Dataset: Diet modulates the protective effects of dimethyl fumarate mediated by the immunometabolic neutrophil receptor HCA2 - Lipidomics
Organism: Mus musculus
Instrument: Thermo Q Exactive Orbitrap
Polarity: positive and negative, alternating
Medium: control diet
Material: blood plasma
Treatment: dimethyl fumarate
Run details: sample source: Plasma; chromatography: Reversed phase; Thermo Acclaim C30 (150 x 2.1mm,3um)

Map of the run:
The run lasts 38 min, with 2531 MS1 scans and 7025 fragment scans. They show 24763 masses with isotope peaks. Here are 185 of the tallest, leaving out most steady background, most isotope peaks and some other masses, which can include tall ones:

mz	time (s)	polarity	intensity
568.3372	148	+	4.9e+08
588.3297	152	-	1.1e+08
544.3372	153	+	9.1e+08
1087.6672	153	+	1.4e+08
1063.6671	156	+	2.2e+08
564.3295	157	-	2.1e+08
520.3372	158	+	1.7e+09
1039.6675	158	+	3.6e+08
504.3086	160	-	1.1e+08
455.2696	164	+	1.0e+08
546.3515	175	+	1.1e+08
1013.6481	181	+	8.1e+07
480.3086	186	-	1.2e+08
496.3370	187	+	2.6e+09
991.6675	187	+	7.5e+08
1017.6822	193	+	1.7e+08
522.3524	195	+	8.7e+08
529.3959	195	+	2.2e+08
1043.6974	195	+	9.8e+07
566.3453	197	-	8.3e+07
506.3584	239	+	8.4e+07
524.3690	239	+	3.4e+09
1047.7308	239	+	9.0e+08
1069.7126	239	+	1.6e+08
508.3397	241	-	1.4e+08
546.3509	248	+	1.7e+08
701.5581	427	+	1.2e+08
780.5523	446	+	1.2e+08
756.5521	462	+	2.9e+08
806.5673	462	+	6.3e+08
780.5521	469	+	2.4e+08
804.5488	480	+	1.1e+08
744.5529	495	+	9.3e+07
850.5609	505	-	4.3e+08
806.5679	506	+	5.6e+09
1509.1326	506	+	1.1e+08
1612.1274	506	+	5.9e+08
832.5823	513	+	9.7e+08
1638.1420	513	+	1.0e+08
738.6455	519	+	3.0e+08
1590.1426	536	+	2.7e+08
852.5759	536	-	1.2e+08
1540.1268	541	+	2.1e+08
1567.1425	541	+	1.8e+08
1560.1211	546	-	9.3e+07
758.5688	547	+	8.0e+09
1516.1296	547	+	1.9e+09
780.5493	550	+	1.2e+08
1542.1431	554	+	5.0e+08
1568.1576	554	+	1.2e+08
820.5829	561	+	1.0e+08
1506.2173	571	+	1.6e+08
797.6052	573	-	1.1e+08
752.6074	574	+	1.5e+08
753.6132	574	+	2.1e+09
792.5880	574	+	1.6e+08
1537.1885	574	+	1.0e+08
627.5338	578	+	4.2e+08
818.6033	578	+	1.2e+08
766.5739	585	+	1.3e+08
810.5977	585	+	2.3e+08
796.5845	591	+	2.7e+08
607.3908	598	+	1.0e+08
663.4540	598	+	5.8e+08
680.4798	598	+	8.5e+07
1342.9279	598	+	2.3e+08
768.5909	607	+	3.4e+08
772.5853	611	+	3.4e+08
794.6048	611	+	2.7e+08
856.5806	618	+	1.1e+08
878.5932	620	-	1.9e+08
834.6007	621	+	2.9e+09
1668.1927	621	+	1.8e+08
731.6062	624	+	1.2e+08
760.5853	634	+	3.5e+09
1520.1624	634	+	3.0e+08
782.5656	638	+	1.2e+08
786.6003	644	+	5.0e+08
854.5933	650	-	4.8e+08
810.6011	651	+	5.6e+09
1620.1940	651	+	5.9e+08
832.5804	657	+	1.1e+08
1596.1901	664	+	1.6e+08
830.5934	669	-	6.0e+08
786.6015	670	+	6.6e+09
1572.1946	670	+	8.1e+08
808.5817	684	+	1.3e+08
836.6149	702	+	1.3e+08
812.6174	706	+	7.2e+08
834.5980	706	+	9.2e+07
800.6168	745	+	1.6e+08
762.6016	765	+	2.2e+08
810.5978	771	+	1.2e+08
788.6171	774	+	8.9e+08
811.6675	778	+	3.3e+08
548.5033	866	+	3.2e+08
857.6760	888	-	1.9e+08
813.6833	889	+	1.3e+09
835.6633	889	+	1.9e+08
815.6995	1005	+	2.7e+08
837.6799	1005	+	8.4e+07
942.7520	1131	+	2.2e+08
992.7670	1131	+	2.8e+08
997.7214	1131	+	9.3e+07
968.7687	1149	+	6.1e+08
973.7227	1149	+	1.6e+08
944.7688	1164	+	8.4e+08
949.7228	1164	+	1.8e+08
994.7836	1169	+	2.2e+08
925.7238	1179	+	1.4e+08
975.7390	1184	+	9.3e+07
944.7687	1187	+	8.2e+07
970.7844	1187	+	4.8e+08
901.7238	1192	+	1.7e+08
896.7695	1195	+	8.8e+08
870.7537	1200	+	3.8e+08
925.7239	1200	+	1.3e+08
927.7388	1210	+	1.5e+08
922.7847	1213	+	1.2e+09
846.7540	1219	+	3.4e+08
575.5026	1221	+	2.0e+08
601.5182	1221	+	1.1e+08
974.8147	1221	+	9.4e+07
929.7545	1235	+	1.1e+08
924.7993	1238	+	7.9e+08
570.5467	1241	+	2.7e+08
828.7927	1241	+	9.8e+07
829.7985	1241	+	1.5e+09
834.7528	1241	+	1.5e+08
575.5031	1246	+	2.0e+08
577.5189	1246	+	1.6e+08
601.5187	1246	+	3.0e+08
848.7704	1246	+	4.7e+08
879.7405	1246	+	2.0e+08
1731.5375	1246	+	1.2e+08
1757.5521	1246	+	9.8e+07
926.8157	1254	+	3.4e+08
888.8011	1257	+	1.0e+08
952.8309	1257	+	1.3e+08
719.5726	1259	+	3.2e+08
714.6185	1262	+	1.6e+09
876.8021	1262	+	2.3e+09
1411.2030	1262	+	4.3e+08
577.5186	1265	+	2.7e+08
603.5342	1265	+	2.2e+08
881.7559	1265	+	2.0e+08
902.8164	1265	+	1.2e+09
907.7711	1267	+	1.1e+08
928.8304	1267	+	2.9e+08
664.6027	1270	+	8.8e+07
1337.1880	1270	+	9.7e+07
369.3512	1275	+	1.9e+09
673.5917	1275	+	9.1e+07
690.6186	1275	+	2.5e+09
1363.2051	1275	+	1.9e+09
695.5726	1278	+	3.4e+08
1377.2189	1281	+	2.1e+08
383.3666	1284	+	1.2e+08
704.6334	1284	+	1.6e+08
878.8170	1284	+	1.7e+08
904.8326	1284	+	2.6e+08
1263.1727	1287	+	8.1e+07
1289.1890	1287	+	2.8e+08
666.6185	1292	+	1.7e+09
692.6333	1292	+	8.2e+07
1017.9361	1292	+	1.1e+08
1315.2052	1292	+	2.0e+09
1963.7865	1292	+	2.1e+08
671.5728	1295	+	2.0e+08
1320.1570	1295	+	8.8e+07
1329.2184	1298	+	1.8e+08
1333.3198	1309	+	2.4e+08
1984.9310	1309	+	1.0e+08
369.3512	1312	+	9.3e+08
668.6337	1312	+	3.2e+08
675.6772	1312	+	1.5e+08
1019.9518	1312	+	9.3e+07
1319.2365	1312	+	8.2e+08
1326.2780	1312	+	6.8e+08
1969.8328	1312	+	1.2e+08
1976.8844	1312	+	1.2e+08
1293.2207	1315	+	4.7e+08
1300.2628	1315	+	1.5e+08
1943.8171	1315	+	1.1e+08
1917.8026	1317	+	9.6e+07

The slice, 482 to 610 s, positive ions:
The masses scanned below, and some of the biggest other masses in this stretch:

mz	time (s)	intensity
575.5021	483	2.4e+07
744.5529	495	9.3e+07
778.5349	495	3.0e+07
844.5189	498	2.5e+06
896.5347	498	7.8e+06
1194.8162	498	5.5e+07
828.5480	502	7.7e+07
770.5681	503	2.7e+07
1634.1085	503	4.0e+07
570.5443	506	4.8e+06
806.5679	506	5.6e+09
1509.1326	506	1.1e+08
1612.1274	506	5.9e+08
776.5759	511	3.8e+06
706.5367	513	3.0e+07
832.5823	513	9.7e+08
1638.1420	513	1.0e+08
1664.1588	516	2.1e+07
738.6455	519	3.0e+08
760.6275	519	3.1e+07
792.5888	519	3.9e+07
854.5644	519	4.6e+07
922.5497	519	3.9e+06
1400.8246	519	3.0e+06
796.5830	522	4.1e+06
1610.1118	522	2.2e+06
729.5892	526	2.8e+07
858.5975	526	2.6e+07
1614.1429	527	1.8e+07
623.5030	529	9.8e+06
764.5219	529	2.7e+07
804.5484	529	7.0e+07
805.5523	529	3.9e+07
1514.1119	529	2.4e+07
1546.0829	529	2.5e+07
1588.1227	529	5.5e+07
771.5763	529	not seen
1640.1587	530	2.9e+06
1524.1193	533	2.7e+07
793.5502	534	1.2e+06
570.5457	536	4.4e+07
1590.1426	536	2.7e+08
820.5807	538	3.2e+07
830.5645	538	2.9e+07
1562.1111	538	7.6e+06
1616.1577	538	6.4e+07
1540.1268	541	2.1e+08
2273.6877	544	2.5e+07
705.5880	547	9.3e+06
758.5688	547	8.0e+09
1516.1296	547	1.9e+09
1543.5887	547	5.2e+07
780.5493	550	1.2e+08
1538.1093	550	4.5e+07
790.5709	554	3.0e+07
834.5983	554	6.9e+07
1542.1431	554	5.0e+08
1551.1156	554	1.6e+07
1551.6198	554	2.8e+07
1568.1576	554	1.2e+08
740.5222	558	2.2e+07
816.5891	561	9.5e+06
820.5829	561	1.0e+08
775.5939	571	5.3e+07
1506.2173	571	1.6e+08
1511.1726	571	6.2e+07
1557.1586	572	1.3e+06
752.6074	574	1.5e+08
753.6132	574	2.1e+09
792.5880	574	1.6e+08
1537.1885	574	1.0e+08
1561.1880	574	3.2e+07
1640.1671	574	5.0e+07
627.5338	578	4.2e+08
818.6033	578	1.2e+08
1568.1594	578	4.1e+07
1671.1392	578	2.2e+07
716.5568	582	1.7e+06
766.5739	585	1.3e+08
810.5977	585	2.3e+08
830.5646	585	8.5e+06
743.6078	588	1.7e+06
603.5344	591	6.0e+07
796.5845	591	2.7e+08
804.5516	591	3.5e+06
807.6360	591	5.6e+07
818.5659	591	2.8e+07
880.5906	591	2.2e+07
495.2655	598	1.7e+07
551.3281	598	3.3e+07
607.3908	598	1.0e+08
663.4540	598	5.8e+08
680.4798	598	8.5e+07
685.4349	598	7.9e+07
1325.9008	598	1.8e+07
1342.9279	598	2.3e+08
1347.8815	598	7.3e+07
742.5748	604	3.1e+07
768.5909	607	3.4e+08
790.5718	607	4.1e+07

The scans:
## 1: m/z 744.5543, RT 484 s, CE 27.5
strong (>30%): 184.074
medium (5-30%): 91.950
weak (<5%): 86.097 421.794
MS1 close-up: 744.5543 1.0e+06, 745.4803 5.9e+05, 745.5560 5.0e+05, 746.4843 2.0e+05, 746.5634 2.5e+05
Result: Ion C41H79NO8P+, likely [M+H]+ of C41H78NO8P; structure open. (p = 0.91). Likely class: Glycerophospholipids.
Fragment ions: 184.074 = C5H15NO4P+

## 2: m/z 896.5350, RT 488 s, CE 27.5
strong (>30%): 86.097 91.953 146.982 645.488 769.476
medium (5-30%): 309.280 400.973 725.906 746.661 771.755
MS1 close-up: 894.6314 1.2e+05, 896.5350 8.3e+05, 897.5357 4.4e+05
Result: Fragments with one fitting formula: 86.097 C5H12N+. No formula scored well. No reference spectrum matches.

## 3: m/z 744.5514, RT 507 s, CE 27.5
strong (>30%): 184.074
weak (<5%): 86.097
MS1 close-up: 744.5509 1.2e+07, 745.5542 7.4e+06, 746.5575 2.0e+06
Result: Ion C41H79NO8P+, likely [M+H]+ of C41H78NO8P; structure open. (p = 0.92). Likely class: Glycerophospholipids.
Fragment ions: 184.074 = C5H15NO4P+

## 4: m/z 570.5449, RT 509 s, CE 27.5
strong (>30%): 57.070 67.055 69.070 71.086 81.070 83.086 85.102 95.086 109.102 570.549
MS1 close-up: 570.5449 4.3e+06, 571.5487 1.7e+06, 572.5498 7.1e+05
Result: Ranked ion formulas (unconfirmed): C35H72NO4+, score 0.82. Under C35H72NO4+: assigned product ions: 109.102 C8H13+, 95.086 C7H11+, 85.102 C6H13+, 83.086 C6H11+, 81.070 C6H9+, 71.086 C5H11+, 69.070 C5H9+, 67.055 C5H7+, 57.070 C4H9+. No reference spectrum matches.

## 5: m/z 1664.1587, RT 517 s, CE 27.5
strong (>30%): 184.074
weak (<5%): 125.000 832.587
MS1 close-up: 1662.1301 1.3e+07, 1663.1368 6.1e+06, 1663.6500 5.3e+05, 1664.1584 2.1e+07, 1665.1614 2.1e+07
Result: [2M+H]+ of PC 40:7, C48H82NO8P. Another ion of the same compound would help confirm this. (p = 0.93).
Fragment ions: 184.074 = C5H15NO4P+

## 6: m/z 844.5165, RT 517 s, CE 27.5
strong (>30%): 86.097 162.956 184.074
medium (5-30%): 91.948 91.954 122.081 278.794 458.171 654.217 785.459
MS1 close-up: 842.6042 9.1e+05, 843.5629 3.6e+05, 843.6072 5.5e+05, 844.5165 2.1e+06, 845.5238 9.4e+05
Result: Fragments with one fitting formula: 122.081 C4H12NO3+, 86.097 C5H12N+. No formula scored well. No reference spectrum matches.

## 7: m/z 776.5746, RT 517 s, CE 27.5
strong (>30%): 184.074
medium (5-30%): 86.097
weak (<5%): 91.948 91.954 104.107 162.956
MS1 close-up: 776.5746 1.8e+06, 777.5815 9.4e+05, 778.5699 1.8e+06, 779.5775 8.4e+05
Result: Likely the lipid PC 34:1;O (C42H82NO9P, [M+H]+). (p = 0.73).
Fragment ions: 184.074 = C5H15NO4P+; 86.097 = C5H12N+

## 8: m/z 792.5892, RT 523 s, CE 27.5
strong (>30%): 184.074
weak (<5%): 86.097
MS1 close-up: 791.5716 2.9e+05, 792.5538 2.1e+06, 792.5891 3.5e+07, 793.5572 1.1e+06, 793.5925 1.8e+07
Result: Likely the lipid PC O-38:6 (C46H82NO7P, [M+H]+). (p = 0.87).
Fragment ions: 184.074 = C5H15NO4P+; 86.097 = C5H12N+

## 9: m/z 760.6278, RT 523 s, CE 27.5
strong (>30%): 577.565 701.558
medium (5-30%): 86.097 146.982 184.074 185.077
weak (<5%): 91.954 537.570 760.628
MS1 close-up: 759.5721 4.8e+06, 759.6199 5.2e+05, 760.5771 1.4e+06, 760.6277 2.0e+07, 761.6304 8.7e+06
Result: Losses from the precursor: C3H9N to 701.558. Fragments with one fitting formula: 86.097 C5H12N+. No formula scored well. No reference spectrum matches.

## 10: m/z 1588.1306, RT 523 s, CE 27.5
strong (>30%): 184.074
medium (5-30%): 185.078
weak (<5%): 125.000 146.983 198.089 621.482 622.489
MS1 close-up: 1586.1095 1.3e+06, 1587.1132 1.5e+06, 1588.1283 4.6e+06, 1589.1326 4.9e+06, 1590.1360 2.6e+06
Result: Tentative composition C90H161N2O16P2+.
Fragment ions: 184.074 = C5H15NO4P+

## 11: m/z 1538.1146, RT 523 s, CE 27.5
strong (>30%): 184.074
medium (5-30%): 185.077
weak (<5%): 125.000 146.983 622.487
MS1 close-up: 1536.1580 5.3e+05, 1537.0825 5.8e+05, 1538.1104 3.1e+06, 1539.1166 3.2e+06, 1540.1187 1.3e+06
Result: Likely the lipid PC 34:2 (C42H80NO8P, [2M+Na]+). Another ion of the same compound would help confirm this. (p = 0.89)

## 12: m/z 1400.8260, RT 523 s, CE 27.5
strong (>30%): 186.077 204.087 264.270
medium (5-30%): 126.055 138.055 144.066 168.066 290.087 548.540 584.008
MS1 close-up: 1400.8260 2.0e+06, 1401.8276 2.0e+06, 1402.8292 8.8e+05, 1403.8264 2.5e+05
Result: [M+H]+ of C67H121N3O27; a weak lead is CCCCCCCCCCCCCC=CC(O)C(COC1OC(CO)C(OC2OC(CO)C(OC3OC(CO)C(O)C(O)C3NC(C)=O)C(OC3(C(=O)O)CC(O)C(NC(=O)CO)C(C(O)C(O)CO)O3)C2O)C(O)C1O)NC(=O)CCCCCCCCCCCCCCCCC or something close to it. (p = 0.53). Likely class: Sphingolipids.
Fragment ions: 290.087 = C11H16NO8+; 264.270 = C18H34N+; 204.087 = C8H14NO5+; 186.077 = C8H12NO4+; 168.066 = C8H10NO3+; 144.066 = C6H10NO3+; 138.055 = C7H8NO2+; 126.055 = C6H8NO2+
Ranked candidates for C67H121N3O27 [M+H]+: 35% CCCCCCCCCCCCCC=CC(O)C(COC1OC(CO)C(OC2OC(CO)C(OC3OC(CO)C(O)C(O)C3NC(C)=O)C(OC3(C(=O)O)CC(O)C(NC(=O)CO)C(C(O)C(O)CO)O3)C2O)C(O)C1O)NC(=O)CCCCCCCCCCCCCCCCC; 21% GM2 t18:0/18:1, CCCCCCCCCCCC=CCCCCC(=O)NC(COC1OC(CO)C(OC2OC(CO)C(OC3OC(CO)C(O)C(O)C3NC(C)=O)C(OC3(C(=O)O)CC(O)C(NC(C)=O)C(C(O)C(O)CO)O3)C2O)C(O)C1O)C(O)C(O)CCCCCCCCCCCCCC; 44% not listed

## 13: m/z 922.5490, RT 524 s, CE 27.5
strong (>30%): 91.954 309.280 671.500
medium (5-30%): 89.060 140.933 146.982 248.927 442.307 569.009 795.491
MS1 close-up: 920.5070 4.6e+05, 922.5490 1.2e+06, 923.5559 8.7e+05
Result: Fragments with one fitting formula: 89.060 C4H9O2+. No formula scored well. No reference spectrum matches.

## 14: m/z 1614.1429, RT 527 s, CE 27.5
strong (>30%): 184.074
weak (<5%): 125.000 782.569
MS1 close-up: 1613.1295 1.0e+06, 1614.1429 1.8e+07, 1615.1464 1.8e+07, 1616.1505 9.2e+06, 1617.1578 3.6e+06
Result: Tentative composition C90H164N2NaO16P2+.

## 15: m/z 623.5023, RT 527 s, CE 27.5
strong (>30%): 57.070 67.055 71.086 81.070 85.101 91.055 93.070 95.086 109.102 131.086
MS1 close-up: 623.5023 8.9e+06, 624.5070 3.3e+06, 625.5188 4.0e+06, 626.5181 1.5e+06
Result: Tentative composition C41H67O4+.
Fragment ions: 131.086 = C10H11+; 109.102 = C8H13+; 95.086 = C7H11+; 93.070 = C7H9+; 91.055 = C7H7+; 85.101 = C6H13+; 81.070 = C6H9+; 71.086 = C5H11+; 67.055 = C5H7+; 57.070 = C4H9+

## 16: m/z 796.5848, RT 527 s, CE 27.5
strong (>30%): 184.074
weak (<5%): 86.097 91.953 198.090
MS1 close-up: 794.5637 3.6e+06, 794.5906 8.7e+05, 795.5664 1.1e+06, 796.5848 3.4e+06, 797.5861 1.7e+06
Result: Tentative composition C45H83NO8P+. (p = 0.88). Likely class: Glycerophospholipids.
Fragment ions: 184.074 = C5H15NO4P+; 86.097 = C5H12N+

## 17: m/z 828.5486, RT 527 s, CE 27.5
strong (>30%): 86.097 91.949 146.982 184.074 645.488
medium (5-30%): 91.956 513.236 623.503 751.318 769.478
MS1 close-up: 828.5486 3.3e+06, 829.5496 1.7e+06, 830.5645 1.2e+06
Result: Likely the lipid PC 38:6 (C46H80NO8P, [M+Na]+). Another ion of the same compound would help confirm this. (p = 0.81).
Fragment ions: 769.478 = C43H71NaO8P+ (C3H9N lost); 513.236 = C27H39NaO6P+; 146.982 = C2H5NaO4P+; 86.097 = C5H12N+

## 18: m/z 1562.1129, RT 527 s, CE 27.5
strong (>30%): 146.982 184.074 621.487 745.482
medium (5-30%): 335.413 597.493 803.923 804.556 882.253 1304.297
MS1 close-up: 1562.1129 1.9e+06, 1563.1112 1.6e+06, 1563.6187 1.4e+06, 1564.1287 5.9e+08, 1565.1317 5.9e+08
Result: The ion is C86H160N2NaO16P2+. Another ion of the same compound would help confirm this. Some main peaks are unassigned, so the spectrum may be mixed.

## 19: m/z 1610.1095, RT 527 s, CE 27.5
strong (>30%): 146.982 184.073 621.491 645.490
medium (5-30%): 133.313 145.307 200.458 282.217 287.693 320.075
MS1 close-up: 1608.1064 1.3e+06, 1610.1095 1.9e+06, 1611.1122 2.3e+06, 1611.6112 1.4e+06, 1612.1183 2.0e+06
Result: Tentative composition C90H160N2NaO16P2+. Another ion of the same compound would help confirm this. Some main peaks are unassigned, so the spectrum may be mixed.

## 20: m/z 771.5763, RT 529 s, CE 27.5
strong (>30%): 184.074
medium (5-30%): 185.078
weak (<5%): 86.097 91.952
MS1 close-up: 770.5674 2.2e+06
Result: The ion is C43H81NO8P+. The selected precursor is its M+1 isotope peak. (p = 0.93)

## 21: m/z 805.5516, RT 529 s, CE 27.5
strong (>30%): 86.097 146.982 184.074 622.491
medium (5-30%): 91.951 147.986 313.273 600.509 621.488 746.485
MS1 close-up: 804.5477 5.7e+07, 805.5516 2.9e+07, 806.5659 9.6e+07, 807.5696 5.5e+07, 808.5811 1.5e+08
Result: Tentative composition C45H78N2O8P+. Another ion of the same compound would help confirm this. (p = 0.78).
Fragment ions: 746.485 = C43H71O8P+•; 313.273 = C19H37O3+; 184.074 = C5H15NO4P+; 86.097 = C5H12N+

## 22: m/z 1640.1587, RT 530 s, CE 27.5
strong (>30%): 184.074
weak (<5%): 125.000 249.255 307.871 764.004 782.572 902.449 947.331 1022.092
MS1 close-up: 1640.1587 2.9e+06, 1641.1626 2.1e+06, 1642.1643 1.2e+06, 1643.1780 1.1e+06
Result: Tentative composition C94H165N2O16P2+.
Fragment ions: 184.074 = C5H15NO4P+

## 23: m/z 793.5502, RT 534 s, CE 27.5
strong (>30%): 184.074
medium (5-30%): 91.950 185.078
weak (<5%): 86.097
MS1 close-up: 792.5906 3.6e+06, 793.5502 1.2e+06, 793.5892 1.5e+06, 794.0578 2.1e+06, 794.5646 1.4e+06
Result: Tentative composition C45H79NO8P+. The spectrum may be mixed.

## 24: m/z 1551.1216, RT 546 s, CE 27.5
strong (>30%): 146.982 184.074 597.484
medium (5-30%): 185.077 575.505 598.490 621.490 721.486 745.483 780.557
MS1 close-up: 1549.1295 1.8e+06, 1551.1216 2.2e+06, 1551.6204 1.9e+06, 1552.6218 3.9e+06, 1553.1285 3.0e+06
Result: Likely multiply charged ion. Another ion of the same compound would help confirm this. (p = 0.90)

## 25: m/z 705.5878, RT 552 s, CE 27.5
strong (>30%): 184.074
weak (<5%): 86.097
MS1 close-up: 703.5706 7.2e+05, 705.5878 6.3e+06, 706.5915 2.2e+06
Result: The ion is C39H82N2O6P+. (p = 1.00). Likely class: Sphingolipids.
Fragment ions: 184.074 = C5H15NO4P+

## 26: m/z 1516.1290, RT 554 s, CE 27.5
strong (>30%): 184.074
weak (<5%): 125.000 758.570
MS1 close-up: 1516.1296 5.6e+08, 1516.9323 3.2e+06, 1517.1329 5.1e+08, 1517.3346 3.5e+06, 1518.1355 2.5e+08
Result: This mass peaks at the same time as that of scan 11, and together they fit one molecule, C42H80NO8P, as [2M+Na]+ there and [2M+H]+ here. [2M+H]+ of PC 34:2, C42H80NO8P. Another ion of the same compound would help confirm this. (p = 0.92).
Fragment ions: 184.074 = C5H15NO4P+

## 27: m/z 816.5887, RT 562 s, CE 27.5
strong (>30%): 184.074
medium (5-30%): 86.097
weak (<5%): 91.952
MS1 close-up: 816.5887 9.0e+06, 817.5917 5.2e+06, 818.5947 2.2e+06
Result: Ion C48H83NO7P+, likely [M+H]+ of C48H82NO7P; structure open. (p = 0.94). Likely class: Glycerophospholipids.
Fragment ions: 184.074 = C5H15NO4P+; 86.097 = C5H12N+

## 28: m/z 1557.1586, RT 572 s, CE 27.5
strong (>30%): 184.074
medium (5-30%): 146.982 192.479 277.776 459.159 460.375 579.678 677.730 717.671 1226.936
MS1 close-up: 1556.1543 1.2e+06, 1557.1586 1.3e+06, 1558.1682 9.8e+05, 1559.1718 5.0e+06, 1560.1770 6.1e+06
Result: [2M+NH4]+ of C43H80NO8P; a weak lead is PE-NMe2(18:2(9Z,12Z)/18:1(9Z)), CCCCCC=CCC=CCCCCCCCC(=O)OCC(COP(=O)(O)OCCN(C)C)OC(=O)CCCCCCCC=CCCCCCCCC or something close to it. (p = 0.52). Likely class: Glycerophospholipids. Another ion of the same compound would help confirm this.
Fragment ions: 184.074 = C5H15NO4P+

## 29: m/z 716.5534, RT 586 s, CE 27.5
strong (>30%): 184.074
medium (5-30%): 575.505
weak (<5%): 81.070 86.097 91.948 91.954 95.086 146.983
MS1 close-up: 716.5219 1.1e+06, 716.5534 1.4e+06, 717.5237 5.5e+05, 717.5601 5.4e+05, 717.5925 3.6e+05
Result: Ion C40H79NO7P+, likely [M+H]+ of C40H78NO7P; structure open. (p = 0.93). Likely class: Glycerophospholipids.
Fragment ions: 575.505 = C37H67O4+; 184.074 = C5H15NO4P+

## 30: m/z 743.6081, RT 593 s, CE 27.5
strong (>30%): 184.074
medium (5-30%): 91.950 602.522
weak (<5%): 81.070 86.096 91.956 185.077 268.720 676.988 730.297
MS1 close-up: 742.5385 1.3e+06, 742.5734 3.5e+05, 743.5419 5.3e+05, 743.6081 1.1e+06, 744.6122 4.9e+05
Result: Fragments are those of a sphingomyelin. Mass fits SM 37:2;O2, C42H83N2O6P, as [M+H]+.
Fragment ions: 184.074 = C5H15NO4P+

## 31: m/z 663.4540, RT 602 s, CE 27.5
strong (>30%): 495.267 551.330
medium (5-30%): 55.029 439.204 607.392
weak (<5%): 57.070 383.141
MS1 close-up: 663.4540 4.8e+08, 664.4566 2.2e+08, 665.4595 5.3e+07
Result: C42H63O4P, seen as [M+H]+. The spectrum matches Tris(2,4-di-tert-butylphenyl)phosphate, CC(C)(C)c1ccc(OP(=O)(Oc2ccc(C(C)(C)C)cc2C(C)(C)C)Oc2ccc(C(C)(C)C)cc2C(C)(C)C)c(C(C)(C)C)c1 (MSI level 2).
Fragment ions: 607.392 = C38H56O4P+ (C4H8 lost); 551.330 = C34H48O4P+; 495.267 = C30H40O4P+; 439.204 = C26H32O4P+; 383.141 = C22H24O4P+

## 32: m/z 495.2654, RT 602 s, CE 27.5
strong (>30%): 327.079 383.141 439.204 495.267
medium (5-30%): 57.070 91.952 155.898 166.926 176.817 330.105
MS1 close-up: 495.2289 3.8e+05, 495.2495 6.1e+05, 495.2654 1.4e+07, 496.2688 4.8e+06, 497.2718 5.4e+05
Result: Comes out with scan 31, which has this ion among its fragments, so it may be a piece formed before the scan. Without that clue: Ion C30H40O4P+, likely [M+H]+ of C30H39O4P; structure open. (p = 0.88).
Fragment ions: 495.267 = precursor; 439.204 = C26H32O4P+ (C4H8 lost); 383.141 = C22H24O4P+; 327.079 = C18H16O4P+; 57.070 = C4H9+
Ranked candidates for C30H39O4P [M+H]+: 23% tris(4-tert-butylphenyl) phosphate, CC(C)(C)c1ccc(OP(=O)(Oc2ccc(C(C)(C)C)cc2)Oc2ccc(C(C)(C)C)cc2)cc1; 8% Tris(tert-butylphenyl) phosphate, CC(C)(C)c1ccccc1OP(=O)(Oc1ccccc1C(C)(C)C)Oc1ccccc1C(C)(C)C; 69% not listed

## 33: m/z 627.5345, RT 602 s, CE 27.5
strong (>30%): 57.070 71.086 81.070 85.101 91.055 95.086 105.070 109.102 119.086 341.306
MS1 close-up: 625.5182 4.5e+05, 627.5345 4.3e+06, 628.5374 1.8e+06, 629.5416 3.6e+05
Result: Tentative composition C41H71O4+. (p = 0.51).
Fragment ions: 341.306 = C21H41O3+; 119.086 = C9H11+; 109.102 = C8H13+; 105.070 = C8H9+; 95.086 = C7H11+; 91.055 = C7H7+; 85.101 = C6H13+; 81.070 = C6H9+; 71.086 = C5H11+; 57.070 = C4H9+

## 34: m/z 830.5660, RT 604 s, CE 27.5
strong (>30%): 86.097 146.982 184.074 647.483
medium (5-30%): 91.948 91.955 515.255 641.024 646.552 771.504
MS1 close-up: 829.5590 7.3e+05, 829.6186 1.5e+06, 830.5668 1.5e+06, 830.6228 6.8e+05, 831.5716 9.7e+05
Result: Ion C46H82NNaO8P+, likely [M+Na]+ of C46H82NO8P; structure open. (p = 0.87). Likely class: Glycerophospholipids.
Fragment ions: 515.255 = C27H41NaO6P+; 146.982 = C2H5NaO4P+; 86.097 = C5H12N+

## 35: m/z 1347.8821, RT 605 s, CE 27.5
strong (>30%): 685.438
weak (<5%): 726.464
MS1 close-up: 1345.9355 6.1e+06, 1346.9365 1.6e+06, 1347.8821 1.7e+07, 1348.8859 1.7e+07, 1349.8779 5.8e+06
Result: Appears at about the same time as scan 31, and the two masses fit one molecule, C42H63O4P, as [M+H]+ there and [2M+Na]+ here. So this ion is probably C84H126NaO8P2+.

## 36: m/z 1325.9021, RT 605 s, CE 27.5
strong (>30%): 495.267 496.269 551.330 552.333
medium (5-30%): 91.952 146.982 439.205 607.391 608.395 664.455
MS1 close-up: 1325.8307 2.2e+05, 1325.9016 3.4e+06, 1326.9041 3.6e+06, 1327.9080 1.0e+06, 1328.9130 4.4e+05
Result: Comes out with scan 31, and together they fit one molecule, C42H63O4P, as [M+H]+ there and [2M+H]+ here. The ion is then C84H127O8P2+.

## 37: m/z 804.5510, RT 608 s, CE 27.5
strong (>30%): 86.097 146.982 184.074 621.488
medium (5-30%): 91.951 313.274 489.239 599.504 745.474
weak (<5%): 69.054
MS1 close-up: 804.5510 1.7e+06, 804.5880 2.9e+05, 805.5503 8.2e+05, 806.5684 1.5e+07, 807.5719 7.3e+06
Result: Likely the lipid PC 38:7 (C46H78NO8P, [M+H]+). (p = 0.90).
Fragment ions: 599.504 = C39H67O4+; 489.239 = C27H38O6P+; 313.274 = C19H37O3+; 184.074 = C5H15NO4P+; 86.097 = C5H12N+

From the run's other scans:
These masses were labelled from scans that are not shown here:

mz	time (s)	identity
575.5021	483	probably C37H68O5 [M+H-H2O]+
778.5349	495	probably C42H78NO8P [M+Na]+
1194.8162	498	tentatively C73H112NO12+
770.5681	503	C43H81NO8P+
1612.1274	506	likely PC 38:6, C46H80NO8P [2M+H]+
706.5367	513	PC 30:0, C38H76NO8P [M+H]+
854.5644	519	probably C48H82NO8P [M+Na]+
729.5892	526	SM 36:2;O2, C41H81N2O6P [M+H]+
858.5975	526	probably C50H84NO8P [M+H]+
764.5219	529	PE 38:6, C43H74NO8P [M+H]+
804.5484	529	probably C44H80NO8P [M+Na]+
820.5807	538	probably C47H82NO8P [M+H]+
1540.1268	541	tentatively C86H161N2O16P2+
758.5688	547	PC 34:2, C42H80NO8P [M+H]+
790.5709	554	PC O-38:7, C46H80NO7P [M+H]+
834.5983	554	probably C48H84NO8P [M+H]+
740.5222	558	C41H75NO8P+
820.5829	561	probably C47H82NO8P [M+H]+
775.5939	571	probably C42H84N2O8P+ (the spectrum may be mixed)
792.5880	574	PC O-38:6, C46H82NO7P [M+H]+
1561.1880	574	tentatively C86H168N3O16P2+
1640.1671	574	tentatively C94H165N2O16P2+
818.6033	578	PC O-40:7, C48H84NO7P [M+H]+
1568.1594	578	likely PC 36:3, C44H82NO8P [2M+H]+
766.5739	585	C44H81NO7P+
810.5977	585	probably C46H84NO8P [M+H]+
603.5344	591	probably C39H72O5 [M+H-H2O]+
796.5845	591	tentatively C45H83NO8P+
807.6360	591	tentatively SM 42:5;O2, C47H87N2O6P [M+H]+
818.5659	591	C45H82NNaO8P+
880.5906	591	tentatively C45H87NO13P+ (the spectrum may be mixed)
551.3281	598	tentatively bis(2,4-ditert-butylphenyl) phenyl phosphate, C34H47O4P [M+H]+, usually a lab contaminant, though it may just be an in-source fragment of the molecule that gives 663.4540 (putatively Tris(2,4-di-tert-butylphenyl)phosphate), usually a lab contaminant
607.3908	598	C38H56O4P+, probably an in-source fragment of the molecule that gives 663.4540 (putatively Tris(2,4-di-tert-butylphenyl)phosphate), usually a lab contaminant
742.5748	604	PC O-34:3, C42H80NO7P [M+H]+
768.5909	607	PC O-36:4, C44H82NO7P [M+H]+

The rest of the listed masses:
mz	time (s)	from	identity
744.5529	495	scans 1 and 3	probably C41H78NO8P [M+H]+
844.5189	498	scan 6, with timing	probably [M+K]+ of the molecule that gives 828.5480 (likely PC 38:6)
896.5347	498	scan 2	not assigned
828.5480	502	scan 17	likely PC 38:6, C46H80NO8P [M+Na]+
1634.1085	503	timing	probably [2M+Na]+ of the molecule that gives 828.5480 (likely PC 38:6)
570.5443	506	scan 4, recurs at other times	not assigned (perhaps background, or a peak's tail)
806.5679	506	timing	probably [M+H]+ of the molecule that gives 828.5480 (likely PC 38:6)
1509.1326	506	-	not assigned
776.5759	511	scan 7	likely PC 34:1;O, C42H82NO9P [M+H]+
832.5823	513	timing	probably [M+H]+ of the molecule that gives 1664.1588 (likely PC 40:7)
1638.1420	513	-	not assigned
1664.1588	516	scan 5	likely PC 40:7, C48H82NO8P [2M+H]+
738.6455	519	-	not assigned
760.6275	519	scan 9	not assigned
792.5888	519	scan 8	likely PC O-38:6, C46H82NO7P [M+H]+
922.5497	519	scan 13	not assigned
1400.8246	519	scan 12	tentatively CCCCCCCCCCCCCC=CC(O)C(COC1OC(CO)C(OC2OC(CO)C(OC3OC(CO)C(O)C(O)C3NC(C)=O)C(OC3(C(=O)O)CC(O)C(NC(=O)CO)C(C(O)C(O)CO)O3)C2O)C(O)C1O)NC(=O)CCCCCCCCCCCCCCCCC or an isomer, C67H121N3O27 [M+H]+
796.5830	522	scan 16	tentatively C45H83NO8P+
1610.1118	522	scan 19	tentatively C90H160N2NaO16P2+ (the spectrum may be mixed)
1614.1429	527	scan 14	tentatively C90H164N2NaO16P2+
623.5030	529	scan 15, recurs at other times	tentatively C41H67O4+ (perhaps background, or a peak's tail)
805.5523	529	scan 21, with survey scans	probably an isotope peak of 804.5484, and not the ion that its scan alone suggests
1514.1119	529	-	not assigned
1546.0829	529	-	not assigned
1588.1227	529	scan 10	tentatively C90H161N2O16P2+
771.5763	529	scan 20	perhaps an isotope peak of C43H81NO8P+ (not in the survey scan, so doubtful)
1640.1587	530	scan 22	tentatively C94H165N2O16P2+
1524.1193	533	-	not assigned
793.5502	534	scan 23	perhaps an isotope peak of C45H79NO8P+
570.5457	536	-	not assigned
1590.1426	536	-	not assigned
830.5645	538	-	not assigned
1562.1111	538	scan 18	probably C86H160N2NaO16P2+ (the spectrum may be mixed)
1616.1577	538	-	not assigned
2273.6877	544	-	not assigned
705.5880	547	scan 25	C39H82N2O6P+
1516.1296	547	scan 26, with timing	probably [2M+H]+ of the molecule that gives 758.5688 (PC 34:2)
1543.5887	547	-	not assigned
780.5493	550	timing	probably [M+Na]+ of the molecule that gives 758.5688 (PC 34:2)
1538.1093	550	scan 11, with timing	probably [2M+Na]+ of the molecule that gives 758.5688 (PC 34:2)
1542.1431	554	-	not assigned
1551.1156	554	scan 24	probably a multiply charged ion
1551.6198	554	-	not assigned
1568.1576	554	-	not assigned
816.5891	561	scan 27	probably C48H82NO7P [M+H]+
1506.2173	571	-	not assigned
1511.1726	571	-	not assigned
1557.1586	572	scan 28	tentatively PE-NMe2(18:2(9Z,12Z)/18:1(9Z)) or an isomer, C43H80NO8P [2M+NH4]+
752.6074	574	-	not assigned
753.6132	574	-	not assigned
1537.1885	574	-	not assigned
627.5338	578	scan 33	tentatively C41H71O4+
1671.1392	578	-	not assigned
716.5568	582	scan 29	probably C40H78NO7P [M+H]+
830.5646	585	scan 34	probably C46H82NO8P [M+Na]+
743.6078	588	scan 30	SM 37:2;O2, C42H83N2O6P [M+H]+
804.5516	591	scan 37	likely PC 38:7, C46H78NO8P [M+H]+
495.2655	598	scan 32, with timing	C30H40O4P+, probably an in-source fragment of the molecule that gives 663.4540 (putatively Tris(2,4-di-tert-butylphenyl)phosphate), usually a lab contaminant
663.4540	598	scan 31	putatively Tris(2,4-di-tert-butylphenyl)phosphate, C42H63O4P [M+H]+, usually a lab contaminant
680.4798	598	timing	probably [M+NH4]+ of the molecule that gives 663.4540 (putatively Tris(2,4-di-tert-butylphenyl)phosphate), usually a lab contaminant
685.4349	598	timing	probably [M+Na]+ of the molecule that gives 663.4540 (putatively Tris(2,4-di-tert-butylphenyl)phosphate), usually a lab contaminant
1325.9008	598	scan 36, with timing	probably [2M+H]+ of the molecule that gives 663.4540 (putatively Tris(2,4-di-tert-butylphenyl)phosphate), usually a lab contaminant
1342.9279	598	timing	probably [2M+NH4]+ of the molecule that gives 663.4540 (putatively Tris(2,4-di-tert-butylphenyl)phosphate), usually a lab contaminant
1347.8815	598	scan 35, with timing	probably [2M+Na]+ of the molecule that gives 663.4540 (putatively Tris(2,4-di-tert-butylphenyl)phosphate), usually a lab contaminant
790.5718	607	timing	probably [M+Na]+ of the molecule that gives 768.5909 (PC O-36:4)

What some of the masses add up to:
- At 502 s, 4 masses probably come from one molecule, likely PC 38:6 (C46H80NO8P): 828.5480 [M+Na]+, 806.5679 [M+H]+, 844.5189 [M+K]+ and 1634.1085 [2M+Na]+.
- At 516 s, 2 masses probably come from one molecule, likely PC 40:7 (C48H82NO8P): 1664.1588 [2M+H]+ and 832.5823 [M+H]+.
- At 547 s, 4 masses probably come from one molecule, PC 34:2 (C42H80NO8P): 758.5688 [M+H]+, 780.5493 [M+Na]+, 1516.1296 [2M+H]+ and 1538.1093 [2M+Na]+.
- At 598 s, 8 masses probably come from one molecule, putatively Tris(2,4-di-tert-butylphenyl)phosphate (C42H63O4P), usually a lab contaminant: 663.4540 [M+H]+, 685.4349 [M+Na]+, 680.4798 [M+NH4]+, 1325.9008 [2M+H]+, 1347.8815 [2M+Na]+, 1342.9279 [2M+NH4]+, 495.2655 fragment and 607.3908 fragment.
- At 607 s, 2 masses probably come from one molecule, PC O-36:4 (C44H82NO7P): 768.5909 [M+H]+ and 790.5718 [M+Na]+.